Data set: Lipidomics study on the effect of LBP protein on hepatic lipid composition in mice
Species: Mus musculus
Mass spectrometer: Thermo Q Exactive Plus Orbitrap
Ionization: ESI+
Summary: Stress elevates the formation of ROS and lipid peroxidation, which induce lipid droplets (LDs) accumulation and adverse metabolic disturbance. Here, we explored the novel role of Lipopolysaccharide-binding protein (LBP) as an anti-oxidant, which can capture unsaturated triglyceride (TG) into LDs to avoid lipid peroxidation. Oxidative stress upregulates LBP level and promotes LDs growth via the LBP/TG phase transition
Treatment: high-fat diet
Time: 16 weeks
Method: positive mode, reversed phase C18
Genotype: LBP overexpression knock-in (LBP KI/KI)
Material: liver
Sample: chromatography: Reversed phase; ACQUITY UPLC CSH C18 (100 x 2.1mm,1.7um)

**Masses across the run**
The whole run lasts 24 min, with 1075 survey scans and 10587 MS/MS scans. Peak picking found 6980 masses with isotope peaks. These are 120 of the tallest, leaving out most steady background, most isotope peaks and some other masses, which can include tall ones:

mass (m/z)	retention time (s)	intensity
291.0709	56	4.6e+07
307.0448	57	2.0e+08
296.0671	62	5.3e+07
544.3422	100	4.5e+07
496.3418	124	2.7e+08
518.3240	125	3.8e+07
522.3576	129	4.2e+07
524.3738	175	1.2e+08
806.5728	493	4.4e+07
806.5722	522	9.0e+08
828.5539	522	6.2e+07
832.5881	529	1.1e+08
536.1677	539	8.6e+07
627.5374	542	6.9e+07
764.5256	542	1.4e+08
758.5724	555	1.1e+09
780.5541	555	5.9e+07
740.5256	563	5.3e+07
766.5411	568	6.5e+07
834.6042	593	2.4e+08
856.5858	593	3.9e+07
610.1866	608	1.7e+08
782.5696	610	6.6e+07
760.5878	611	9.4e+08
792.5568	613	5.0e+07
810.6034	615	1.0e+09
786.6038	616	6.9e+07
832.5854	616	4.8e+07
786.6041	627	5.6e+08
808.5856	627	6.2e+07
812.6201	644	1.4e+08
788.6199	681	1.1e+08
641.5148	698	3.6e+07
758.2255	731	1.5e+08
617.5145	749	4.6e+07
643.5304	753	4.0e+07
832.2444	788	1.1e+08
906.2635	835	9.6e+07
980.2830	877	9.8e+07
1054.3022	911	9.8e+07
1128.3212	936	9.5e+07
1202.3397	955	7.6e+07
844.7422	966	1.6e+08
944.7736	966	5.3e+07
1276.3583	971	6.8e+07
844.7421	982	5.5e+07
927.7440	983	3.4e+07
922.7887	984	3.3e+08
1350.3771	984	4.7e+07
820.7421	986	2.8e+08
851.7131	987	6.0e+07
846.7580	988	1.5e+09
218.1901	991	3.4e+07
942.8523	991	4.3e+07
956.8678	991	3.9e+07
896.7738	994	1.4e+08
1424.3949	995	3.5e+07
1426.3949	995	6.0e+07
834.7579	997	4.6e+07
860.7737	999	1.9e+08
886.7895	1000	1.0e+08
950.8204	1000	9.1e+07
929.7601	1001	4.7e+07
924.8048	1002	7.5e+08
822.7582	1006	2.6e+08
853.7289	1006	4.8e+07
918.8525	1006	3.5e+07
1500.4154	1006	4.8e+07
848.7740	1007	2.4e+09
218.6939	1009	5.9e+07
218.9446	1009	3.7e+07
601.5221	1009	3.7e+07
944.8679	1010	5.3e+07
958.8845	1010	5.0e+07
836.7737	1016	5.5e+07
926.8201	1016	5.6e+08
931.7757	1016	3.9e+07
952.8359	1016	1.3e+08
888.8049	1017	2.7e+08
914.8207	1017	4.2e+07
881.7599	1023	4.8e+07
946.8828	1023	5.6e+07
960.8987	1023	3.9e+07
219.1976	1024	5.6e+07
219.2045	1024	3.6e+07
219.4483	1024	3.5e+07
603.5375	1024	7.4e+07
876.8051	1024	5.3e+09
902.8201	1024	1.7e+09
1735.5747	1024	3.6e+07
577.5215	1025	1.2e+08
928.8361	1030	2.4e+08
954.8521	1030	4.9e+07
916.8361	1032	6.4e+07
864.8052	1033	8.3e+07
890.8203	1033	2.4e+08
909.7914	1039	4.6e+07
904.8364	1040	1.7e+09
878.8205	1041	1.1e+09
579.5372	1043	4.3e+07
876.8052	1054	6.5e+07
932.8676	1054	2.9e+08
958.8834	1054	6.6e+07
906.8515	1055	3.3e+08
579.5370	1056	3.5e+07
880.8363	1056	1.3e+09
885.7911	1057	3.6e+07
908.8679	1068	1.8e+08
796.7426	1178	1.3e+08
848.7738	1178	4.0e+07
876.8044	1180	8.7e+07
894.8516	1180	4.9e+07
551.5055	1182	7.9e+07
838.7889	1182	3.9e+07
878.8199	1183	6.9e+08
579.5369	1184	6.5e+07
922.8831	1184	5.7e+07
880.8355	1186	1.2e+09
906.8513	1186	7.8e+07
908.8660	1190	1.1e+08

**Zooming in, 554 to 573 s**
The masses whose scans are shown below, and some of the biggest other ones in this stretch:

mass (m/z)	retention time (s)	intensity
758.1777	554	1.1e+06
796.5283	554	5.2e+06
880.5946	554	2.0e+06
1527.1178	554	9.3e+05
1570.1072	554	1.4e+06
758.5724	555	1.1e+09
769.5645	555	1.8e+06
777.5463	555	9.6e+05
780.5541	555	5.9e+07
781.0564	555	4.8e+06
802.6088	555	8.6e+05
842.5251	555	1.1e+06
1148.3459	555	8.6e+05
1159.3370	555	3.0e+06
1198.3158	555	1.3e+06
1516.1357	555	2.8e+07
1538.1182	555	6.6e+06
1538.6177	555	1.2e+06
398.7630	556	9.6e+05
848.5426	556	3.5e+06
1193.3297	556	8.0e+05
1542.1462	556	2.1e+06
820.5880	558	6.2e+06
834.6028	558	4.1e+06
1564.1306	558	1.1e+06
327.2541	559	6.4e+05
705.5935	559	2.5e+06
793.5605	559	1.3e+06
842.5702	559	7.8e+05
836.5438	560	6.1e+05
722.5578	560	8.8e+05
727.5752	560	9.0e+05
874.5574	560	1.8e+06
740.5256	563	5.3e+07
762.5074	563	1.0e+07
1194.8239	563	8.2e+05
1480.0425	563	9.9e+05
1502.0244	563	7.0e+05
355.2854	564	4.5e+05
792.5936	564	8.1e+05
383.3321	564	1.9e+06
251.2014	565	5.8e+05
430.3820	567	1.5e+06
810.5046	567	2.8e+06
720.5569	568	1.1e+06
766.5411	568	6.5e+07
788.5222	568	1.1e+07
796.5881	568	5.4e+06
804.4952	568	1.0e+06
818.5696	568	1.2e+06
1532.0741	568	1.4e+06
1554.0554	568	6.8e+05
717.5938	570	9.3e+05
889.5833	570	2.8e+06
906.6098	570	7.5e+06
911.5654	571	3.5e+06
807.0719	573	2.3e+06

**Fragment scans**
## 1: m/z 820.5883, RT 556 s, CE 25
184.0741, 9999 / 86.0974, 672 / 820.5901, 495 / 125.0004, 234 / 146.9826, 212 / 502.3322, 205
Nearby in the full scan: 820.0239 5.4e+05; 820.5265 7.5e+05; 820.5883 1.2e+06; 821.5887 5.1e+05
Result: Ion C47H83NO8P+, likely [M+H]+ of C47H82NO8P; structure open. Class: Glycerophospholipids.
Assigned peaks:
- 86.0974: C5H12N+
- 184.0741: C5H15NO4P+
- 820.5901: C47H83NO8P+ precursor

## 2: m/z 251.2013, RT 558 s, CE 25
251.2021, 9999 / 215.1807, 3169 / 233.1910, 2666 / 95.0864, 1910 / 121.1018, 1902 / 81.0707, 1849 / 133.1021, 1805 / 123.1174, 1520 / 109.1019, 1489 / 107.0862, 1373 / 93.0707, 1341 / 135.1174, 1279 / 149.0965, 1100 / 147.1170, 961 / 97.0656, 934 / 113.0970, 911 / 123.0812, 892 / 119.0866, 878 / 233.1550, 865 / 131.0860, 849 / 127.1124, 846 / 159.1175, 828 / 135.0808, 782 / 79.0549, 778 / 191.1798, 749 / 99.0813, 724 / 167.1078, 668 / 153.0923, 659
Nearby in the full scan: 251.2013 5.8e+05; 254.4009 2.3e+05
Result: The ion is C16H27O2+.
Assigned peaks:
- 79.0549: C6H7+
- 81.0707: C6H9+
- 93.0707: C7H9+
- 95.0864: C7H11+
- 97.0656: C6H9O+
- 99.0813: C6H11O+
- 107.0862: C8H11+
- 109.1019: C8H13+
- 113.0970: C7H13O+
- 119.0866: C9H11+
- 121.1018: C9H13+
- 123.0812: C8H11O+
- 123.1174: C9H15+
- 127.1124: C8H15O+
- 131.0860: C10H11+
- 133.1021: C10H13+
- 135.0808: C9H11O+
- 135.1174: C10H15+
- 147.1170: C11H15+
- 149.0965: C10H13O+
- 153.0923: C9H13O2+ loss of C7H14
- 167.1078: C10H15O2+ loss of C6H12
- 215.1807: C16H23+ loss of 2 H2O
- 233.1910: C16H25O+ loss of H2O
- 251.2021: C16H27O2+ precursor

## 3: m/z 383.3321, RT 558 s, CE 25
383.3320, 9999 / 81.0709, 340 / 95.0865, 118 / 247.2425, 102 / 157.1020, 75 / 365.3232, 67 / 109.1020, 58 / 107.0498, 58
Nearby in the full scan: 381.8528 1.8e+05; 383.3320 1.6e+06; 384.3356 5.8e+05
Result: The ion is C27H43O+.
Assigned peaks:
- 81.0709: C6H9+
- 95.0865: C7H11+
- 107.0498: C7H7O+
- 109.1020: C8H13+
- 157.1020: C12H13+
- 365.3232: C27H41+ loss of H2O
- 383.3320: C27H43O+ precursor

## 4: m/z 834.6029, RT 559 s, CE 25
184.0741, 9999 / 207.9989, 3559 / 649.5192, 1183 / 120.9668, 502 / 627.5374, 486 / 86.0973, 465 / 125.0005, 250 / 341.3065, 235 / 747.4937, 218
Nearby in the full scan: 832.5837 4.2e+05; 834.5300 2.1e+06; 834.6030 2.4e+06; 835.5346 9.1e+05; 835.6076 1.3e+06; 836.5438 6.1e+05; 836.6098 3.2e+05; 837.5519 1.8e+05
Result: phosphatidylcholine; PC 40:6; C48H84NO8P; [M+H]+.
Assigned peaks:
- 86.0973: C5H12N+
- 184.0741: C5H15NO4P+
- 627.5374: C41H71O4+
- 649.5192: C36H74O7P+

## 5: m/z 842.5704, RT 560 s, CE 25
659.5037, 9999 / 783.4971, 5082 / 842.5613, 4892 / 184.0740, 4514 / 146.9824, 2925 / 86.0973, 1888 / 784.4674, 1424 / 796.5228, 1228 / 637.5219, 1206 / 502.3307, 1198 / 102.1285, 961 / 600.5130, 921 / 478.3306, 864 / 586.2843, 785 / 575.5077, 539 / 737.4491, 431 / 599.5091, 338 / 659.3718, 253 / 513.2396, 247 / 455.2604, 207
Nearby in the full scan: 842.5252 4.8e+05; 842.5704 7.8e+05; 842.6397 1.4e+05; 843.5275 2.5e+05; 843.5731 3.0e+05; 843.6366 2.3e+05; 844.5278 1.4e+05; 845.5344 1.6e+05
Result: Elutes with scan 1, and together they fit one molecule, C47H82NO8P, as [M+H]+ there and [M+Na]+ here. The ion is then C47H82NNaO8P+.
Assigned peaks:
- 86.0973: C5H12N+
- 102.1285: C6H16N+
- 146.9824: C2H5NaO4P+
- 478.3306: C22H50NNaO6P+
- 502.3307: C24H50NNaO6P+
- 600.5130: C33H72NNaO4P+
- 783.4971: C44H73NaO8P+ loss of C3H9N

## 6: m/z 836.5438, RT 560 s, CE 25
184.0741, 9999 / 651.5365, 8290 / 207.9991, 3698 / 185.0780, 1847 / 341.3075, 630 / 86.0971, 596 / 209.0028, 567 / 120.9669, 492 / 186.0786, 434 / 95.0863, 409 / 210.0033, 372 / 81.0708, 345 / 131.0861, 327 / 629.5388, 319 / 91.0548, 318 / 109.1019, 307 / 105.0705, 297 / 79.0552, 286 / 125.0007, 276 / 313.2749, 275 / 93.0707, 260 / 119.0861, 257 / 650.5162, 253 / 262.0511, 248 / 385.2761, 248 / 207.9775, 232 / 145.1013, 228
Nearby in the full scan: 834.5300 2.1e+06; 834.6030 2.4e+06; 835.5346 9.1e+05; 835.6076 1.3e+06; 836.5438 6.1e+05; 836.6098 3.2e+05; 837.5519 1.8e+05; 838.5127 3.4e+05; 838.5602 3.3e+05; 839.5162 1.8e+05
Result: Fragments are those of a phosphatidylserine. Mass fits PS 40:6, C46H78NO10P, as [M+H]+.
Assigned peaks:
- 95.0863: C7H11+
- 341.3075: C21H41O3+

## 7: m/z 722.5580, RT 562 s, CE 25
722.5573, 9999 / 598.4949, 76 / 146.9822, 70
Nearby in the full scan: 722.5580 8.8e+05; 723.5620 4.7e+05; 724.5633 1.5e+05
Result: The ion is C40H77NNaO8+. Another ion of the same compound would help confirm this.

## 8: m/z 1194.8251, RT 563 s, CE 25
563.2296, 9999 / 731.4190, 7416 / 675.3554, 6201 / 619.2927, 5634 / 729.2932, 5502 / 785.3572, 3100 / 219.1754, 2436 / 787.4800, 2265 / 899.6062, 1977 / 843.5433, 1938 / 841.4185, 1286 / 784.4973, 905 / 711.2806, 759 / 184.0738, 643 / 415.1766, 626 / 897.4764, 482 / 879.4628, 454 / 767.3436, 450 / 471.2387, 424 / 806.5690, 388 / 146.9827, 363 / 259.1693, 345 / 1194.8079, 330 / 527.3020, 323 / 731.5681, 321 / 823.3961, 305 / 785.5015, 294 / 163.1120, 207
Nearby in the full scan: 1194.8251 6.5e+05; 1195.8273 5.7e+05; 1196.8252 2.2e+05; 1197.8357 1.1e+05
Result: Best ion formula, uncertain: C73H112NO12+.

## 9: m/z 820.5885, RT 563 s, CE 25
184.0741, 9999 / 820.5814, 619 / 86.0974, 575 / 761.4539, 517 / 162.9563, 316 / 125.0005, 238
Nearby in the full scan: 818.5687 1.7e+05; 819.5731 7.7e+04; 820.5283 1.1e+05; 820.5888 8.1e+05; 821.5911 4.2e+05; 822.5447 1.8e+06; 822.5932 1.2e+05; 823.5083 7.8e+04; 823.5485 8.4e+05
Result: The ion is C47H83NO8P+.
Assigned peaks:
- 86.0974: C5H12N+
- 184.0741: C5H15NO4P+

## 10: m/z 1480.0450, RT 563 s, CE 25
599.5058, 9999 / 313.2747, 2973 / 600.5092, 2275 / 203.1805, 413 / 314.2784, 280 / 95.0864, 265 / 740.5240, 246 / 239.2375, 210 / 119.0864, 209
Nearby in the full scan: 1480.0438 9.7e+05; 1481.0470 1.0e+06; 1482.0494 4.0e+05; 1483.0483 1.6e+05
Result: Best ion formula, uncertain: C82H149N2O16P2+. Another ion of the same compound would help confirm this. Much of the strong signal is not assigned to this ion.

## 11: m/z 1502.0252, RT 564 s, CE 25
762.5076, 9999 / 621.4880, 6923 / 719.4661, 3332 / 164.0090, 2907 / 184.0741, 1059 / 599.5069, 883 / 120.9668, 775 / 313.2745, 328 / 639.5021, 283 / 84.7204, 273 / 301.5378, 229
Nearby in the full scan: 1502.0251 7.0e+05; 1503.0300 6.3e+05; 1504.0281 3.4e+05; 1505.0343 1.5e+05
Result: The ion is C82H148N2NaO16P2+. Another ion of the same compound would help confirm this. Much of the strong signal is not assigned to this ion.

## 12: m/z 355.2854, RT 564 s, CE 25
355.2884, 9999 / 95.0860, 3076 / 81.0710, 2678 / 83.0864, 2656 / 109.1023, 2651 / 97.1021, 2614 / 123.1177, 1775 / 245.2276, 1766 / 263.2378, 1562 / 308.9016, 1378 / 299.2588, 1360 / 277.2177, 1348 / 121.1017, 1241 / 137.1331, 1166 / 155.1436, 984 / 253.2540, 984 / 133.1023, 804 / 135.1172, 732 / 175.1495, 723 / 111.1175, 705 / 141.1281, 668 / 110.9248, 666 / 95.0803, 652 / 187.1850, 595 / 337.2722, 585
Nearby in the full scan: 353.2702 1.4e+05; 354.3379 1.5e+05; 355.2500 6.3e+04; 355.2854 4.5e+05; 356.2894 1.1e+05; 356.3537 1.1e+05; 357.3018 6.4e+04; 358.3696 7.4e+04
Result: The ion is C21H39O4+.
Assigned peaks:
- 81.0710: C6H9+
- 83.0864: C6H11+
- 95.0860: C7H11+
- 97.1021: C7H13+
- 109.1023: C8H13+
- 111.1175: C8H15+
- 121.1017: C9H13+
- 123.1177: C9H15+
- 133.1023: C10H13+
- 135.1172: C10H15+
- 137.1331: C10H17+
- 141.1281: C9H17O+
- 155.1436: C10H19O+
- 175.1495: C13H19+
- 245.2276: C18H29+
- 253.2540: C17H33O+
- 277.2177: C18H29O2+
- 355.2884: C21H39O4+ precursor

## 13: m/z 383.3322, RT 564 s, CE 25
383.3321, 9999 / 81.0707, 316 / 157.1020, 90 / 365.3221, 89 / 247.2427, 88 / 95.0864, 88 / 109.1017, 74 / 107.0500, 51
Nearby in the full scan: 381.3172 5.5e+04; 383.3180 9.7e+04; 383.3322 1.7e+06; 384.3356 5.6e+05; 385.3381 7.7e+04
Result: The ion is C27H43O+. Class: Steroids and steroid derivatives.
Assigned peaks:
- 81.0707: C6H9+
- 95.0864: C7H11+
- 107.0500: C7H7O+
- 109.1017: C8H13+
- 157.1020: C12H13+
- 365.3221: C27H41+ loss of H2O
- 383.3321: C27H43O+ precursor

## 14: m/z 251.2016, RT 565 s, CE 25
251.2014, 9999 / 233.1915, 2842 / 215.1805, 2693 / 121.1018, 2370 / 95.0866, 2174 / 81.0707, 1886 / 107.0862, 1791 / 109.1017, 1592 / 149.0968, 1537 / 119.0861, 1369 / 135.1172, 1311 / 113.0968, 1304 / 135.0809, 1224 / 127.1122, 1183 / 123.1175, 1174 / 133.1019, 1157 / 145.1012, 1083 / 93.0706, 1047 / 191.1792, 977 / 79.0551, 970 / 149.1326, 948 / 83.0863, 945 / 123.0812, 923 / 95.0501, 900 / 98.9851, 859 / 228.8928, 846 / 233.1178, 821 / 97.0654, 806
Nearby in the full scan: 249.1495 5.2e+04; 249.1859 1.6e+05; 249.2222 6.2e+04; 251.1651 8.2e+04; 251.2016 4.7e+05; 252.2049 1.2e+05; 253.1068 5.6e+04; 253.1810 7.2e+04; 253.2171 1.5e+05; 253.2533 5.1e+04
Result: The ion is C16H27O2+.
Assigned peaks:
- 79.0551: C6H7+
- 81.0707: C6H9+
- 83.0863: C6H11+
- 93.0706: C7H9+
- 95.0501: C6H7O+
- 95.0866: C7H11+
- 97.0654: C6H9O+
- 107.0862: C8H11+
- 109.1017: C8H13+
- 113.0968: C7H13O+
- 119.0861: C9H11+
- 121.1018: C9H13+
- 123.0812: C8H11O+
- 123.1175: C9H15+
- 127.1122: C8H15O+
- 133.1019: C10H13+
- 135.0809: C9H11O+
- 135.1172: C10H15+
- 149.0968: C10H13O+
- 215.1805: C16H23+ loss of 2 H2O
- 233.1915: C16H25O+ loss of H2O
- 251.2014: C16H27O2+ precursor

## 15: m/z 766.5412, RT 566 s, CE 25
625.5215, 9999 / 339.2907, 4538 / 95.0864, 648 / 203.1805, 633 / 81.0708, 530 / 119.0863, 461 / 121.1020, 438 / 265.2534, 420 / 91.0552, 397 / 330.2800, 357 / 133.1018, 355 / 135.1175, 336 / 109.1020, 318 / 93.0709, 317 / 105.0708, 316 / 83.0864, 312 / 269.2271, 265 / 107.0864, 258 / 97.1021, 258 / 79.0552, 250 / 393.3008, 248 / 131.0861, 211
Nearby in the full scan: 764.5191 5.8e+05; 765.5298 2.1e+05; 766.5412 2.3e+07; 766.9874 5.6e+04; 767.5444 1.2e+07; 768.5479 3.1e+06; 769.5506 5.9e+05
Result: Fragments are those of a phosphatidylethanolamine. Mass fits PE 38:5, C43H76NO8P, as [M+H]+.
Assigned peaks:
- 81.0708: C6H9+
- 95.0864: C7H11+
- 119.0863: C9H11+
- 121.1020: C9H13+
- 203.1805: C15H23+

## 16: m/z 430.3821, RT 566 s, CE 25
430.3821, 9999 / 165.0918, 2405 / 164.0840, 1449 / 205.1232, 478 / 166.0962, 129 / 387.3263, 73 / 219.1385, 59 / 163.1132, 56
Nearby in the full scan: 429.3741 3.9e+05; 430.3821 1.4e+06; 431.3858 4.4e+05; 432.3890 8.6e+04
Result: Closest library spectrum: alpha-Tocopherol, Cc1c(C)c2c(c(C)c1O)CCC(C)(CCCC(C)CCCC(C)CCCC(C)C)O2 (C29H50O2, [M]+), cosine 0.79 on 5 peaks; too weak to name it.

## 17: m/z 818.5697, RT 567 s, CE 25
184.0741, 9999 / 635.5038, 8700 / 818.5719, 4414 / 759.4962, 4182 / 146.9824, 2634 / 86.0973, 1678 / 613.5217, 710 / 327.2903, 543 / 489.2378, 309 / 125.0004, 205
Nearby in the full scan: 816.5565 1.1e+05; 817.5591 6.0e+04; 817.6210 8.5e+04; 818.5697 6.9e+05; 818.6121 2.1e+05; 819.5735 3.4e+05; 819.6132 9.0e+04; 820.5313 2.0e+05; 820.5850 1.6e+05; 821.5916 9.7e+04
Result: Best ion formula, uncertain: C45H82NNaO8P+. Class: Glycerophospholipids.
Assigned peaks:
- 86.0973: C5H12N+
- 146.9824: C2H5NaO4P+
- 818.5719: C45H82NNaO8P+ precursor

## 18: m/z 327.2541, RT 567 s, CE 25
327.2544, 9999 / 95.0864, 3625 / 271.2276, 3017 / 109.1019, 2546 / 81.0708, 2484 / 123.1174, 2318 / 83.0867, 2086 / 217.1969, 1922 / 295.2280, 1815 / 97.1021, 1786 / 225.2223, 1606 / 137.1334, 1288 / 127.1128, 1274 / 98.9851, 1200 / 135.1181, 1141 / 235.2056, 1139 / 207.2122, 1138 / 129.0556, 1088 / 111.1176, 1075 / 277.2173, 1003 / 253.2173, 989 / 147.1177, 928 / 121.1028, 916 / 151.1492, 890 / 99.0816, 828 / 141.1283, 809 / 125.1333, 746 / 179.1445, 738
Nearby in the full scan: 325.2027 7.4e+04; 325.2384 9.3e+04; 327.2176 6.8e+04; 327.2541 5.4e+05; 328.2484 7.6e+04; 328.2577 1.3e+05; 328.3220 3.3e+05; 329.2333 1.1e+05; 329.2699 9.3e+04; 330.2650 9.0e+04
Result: The ion is C19H35O4+.
Assigned peaks:
- 81.0708: C6H9+
- 83.0867: C6H11+
- 95.0864: C7H11+
- 97.1021: C7H13+
- 99.0816: C6H11O+
- 109.1019: C8H13+
- 111.1176: C8H15+
- 121.1028: C9H13+
- 123.1174: C9H15+
- 125.1333: C9H17+
- 127.1128: C8H15O+
- 129.0556: C6H9O3+
- 135.1181: C10H15+
- 137.1334: C10H17+
- 141.1283: C9H17O+
- 147.1177: C11H15+
- 151.1492: C11H19+
- 179.1445: C12H19O+
- 207.2122: C15H27+
- 217.1969: C16H25+
- 225.2223: C15H29O+
- 253.2173: C16H29O2+ loss of C3H6O2
- 277.2173: C18H29O2+
- 295.2280: C18H31O3+ loss of CH4O
- 327.2544: C19H35O4+ precursor

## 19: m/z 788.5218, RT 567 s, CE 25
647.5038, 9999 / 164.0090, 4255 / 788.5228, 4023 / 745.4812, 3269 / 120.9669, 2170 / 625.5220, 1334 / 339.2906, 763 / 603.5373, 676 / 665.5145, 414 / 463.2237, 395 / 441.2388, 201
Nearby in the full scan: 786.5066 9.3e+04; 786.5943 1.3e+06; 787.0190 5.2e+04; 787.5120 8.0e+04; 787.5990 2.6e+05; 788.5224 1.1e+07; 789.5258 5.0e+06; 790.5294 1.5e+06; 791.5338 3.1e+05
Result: Appears at about the same time as scan 15, and together they fit one molecule, C43H76NO8P, as [M+H]+ there and [M+Na]+ here. The ion is then C43H76NNaO8P+.

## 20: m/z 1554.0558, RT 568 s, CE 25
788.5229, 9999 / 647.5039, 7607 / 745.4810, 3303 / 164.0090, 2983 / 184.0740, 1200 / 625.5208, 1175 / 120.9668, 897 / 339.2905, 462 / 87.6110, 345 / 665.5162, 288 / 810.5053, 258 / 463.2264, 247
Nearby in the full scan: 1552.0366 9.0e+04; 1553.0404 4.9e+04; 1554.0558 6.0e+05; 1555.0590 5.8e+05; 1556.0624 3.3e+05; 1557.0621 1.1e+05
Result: Elutes with scan 15, and together they fit one molecule, C43H76NO8P, as [M+H]+ there and [2M+Na]+ here. The ion is then C86H152N2NaO16P2+.

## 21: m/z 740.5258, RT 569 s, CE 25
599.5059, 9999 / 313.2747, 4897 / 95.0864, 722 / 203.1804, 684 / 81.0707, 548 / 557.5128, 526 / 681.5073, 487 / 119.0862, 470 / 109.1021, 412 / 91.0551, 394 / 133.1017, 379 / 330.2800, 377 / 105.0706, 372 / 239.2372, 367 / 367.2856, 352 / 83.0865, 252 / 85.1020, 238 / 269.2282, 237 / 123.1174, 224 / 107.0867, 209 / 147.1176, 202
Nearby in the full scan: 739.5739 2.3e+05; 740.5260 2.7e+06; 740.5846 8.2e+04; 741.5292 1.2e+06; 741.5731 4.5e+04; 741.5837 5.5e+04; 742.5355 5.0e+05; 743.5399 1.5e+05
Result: PE 36:4, C41H74NO8P, [M+H]+; phosphatidylethanolamine by its class-specific fragments.
Assigned peaks:
- 81.0707: C6H9+
- 95.0864: C7H11+
- 109.1021: C8H13+
- 119.0862: C9H11+
- 203.1804: C15H23+
- 599.5059: C39H67O4+

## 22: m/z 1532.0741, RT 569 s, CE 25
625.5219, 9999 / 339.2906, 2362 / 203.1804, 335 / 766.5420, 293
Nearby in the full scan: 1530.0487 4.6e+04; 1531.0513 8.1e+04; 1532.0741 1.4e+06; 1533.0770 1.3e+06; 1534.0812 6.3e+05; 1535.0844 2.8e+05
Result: Elutes with scan 15, and together they fit one molecule, C43H76NO8P, as [M+H]+ there and [2M+H]+ here. The ion is then C86H153N2O16P2+.

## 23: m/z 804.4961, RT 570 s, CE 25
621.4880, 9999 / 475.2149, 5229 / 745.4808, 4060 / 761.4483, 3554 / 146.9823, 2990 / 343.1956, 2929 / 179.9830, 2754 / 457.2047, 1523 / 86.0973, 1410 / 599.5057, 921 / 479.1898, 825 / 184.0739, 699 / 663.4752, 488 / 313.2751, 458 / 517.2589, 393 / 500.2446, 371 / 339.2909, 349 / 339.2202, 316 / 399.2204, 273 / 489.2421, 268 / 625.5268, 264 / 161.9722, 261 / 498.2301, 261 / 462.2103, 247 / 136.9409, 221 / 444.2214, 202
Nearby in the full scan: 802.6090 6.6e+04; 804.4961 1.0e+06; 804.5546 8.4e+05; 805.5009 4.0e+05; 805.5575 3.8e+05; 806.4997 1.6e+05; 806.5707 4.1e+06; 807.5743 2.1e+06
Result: Appears at about the same time as scan 15, and the two masses fit one molecule, C43H76NO8P, as [M+H]+ there and [M+K]+ here. Likely the lipid PE 38:5 (C43H76NO8P, [M+K]+). Another ion of the same compound would help confirm this.
Assigned peaks:
- 86.0973: C5H12N+
- 179.9830: C2H8KNO4P+
- 184.0739: C5H15NO4P+
- 313.2751: C19H37O3+
- 343.1956: C24H25NO+•
- 761.4483: C40H69KNO8P+•

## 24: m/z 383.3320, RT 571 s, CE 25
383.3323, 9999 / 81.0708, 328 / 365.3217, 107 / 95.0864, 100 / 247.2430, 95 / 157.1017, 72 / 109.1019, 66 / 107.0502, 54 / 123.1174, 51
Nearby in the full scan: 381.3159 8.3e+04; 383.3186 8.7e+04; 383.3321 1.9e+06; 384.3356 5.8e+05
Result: The ion is C27H43O+.
Assigned peaks:
- 81.0708: C6H9+
- 95.0864: C7H11+
- 107.0502: C7H7O+
- 109.1019: C8H13+
- 123.1174: C9H15+
- 157.1017: C12H13+
- 247.2430: C18H31+
- 365.3217: C27H41+ loss of H2O
- 383.3323: C27H43O+ precursor

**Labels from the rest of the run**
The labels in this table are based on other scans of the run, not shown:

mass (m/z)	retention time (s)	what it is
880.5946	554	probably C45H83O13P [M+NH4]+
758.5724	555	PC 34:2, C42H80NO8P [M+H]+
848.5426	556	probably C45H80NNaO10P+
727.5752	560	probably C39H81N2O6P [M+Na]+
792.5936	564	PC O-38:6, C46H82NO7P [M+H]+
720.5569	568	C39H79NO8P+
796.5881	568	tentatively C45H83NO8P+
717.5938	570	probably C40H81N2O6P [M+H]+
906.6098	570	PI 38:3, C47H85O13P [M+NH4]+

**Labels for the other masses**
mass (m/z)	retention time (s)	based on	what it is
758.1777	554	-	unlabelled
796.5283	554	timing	probably [M+K]+ of the molecule that gives 758.5724 (PC 34:2)
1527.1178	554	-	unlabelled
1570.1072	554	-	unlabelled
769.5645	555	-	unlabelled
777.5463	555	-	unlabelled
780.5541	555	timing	probably [M+Na]+ of the molecule that gives 758.5724 (PC 34:2)
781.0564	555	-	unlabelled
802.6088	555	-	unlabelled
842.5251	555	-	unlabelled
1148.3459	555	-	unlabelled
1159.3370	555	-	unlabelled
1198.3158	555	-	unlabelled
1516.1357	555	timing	probably [2M+H]+ of the molecule that gives 758.5724 (PC 34:2)
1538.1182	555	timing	probably [2M+Na]+ of the molecule that gives 758.5724 (PC 34:2)
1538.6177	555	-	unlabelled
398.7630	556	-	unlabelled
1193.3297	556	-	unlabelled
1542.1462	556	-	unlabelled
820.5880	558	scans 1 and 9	probably C47H82NO8P [M+H]+
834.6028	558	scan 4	PC 40:6, C48H84NO8P [M+H]+
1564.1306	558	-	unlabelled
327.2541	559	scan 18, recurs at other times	C19H35O4+ (perhaps background, or a peak's tail)
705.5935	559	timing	probably [M+H]+ of the molecule that gives 727.5752 (C39H81N2O6P)
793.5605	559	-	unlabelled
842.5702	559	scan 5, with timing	probably [M+Na]+ of the molecule that gives 820.5880 (C47H82NO8P)
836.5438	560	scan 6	PS 40:6, C46H78NO10P [M+H]+
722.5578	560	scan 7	probably C40H77NNaO8+
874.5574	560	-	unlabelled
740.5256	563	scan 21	PE 36:4, C41H74NO8P [M+H]+
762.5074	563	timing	probably [M+Na]+ of the molecule that gives 740.5256 (PE 36:4)
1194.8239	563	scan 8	tentatively C73H112NO12+
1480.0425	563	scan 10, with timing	probably [2M+H]+ of the molecule that gives 740.5256 (PE 36:4)
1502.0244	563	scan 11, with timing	probably [2M+Na]+ of the molecule that gives 740.5256 (PE 36:4)
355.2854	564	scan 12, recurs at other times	C21H39O4+ (perhaps background, or a peak's tail)
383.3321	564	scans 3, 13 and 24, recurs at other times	C27H43O+ (perhaps background, or a peak's tail)
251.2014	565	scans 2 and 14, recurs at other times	C16H27O2+ (perhaps background, or a peak's tail)
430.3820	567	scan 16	unlabelled
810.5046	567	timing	probably [M+2Na-H]+ of the molecule that gives 766.5411 (PE 38:5)
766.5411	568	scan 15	PE 38:5, C43H76NO8P [M+H]+
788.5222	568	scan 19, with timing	probably [M+Na]+ of the molecule that gives 766.5411 (PE 38:5)
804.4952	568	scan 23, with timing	probably [M+K]+ of the molecule that gives 766.5411 (PE 38:5)
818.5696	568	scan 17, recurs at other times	tentatively C45H82NNaO8P+ (perhaps background, or a peak's tail)
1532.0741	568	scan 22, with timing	probably [2M+H]+ of the molecule that gives 766.5411 (PE 38:5)
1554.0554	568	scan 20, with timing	probably [2M+Na]+ of the molecule that gives 766.5411 (PE 38:5)
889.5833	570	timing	probably [M+H]+ of the molecule that gives 906.6098 (PI 38:3)
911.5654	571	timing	probably [M+Na]+ of the molecule that gives 906.6098 (PI 38:3)
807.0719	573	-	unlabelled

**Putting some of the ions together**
- At 555 s, 5 masses probably come from one molecule, PC 34:2 (C42H80NO8P): 758.5724 [M+H]+, 780.5541 [M+Na]+, 796.5283 [M+K]+, 1516.1357 [2M+H]+ and 1538.1182 [2M+Na]+.
- At 558 s, 2 masses probably come from one molecule, C47H82NO8P: 820.5880 [M+H]+ and 842.5702 [M+Na]+.
- At 560 s, 2 masses probably come from one molecule, C39H81N2O6P: 727.5752 [M+Na]+ and 705.5935 [M+H]+.
- At 563 s, 4 masses probably come from one molecule, PE 36:4 (C41H74NO8P): 740.5256 [M+H]+, 762.5074 [M+Na]+, 1480.0425 [2M+H]+ and 1502.0244 [2M+Na]+.
- At 568 s, 6 masses probably come from one molecule, PE 38:5 (C43H76NO8P): 766.5411 [M+H]+, 788.5222 [M+Na]+, 804.4952 [M+K]+, 810.5046 [M+2Na-H]+, 1532.0741 [2M+H]+ and 1554.0554 [2M+Na]+.
- At 570 s, 3 masses probably come from one molecule, PI 38:3 (C47H85O13P): 906.6098 [M+NH4]+, 889.5833 [M+H]+ and 911.5654 [M+Na]+.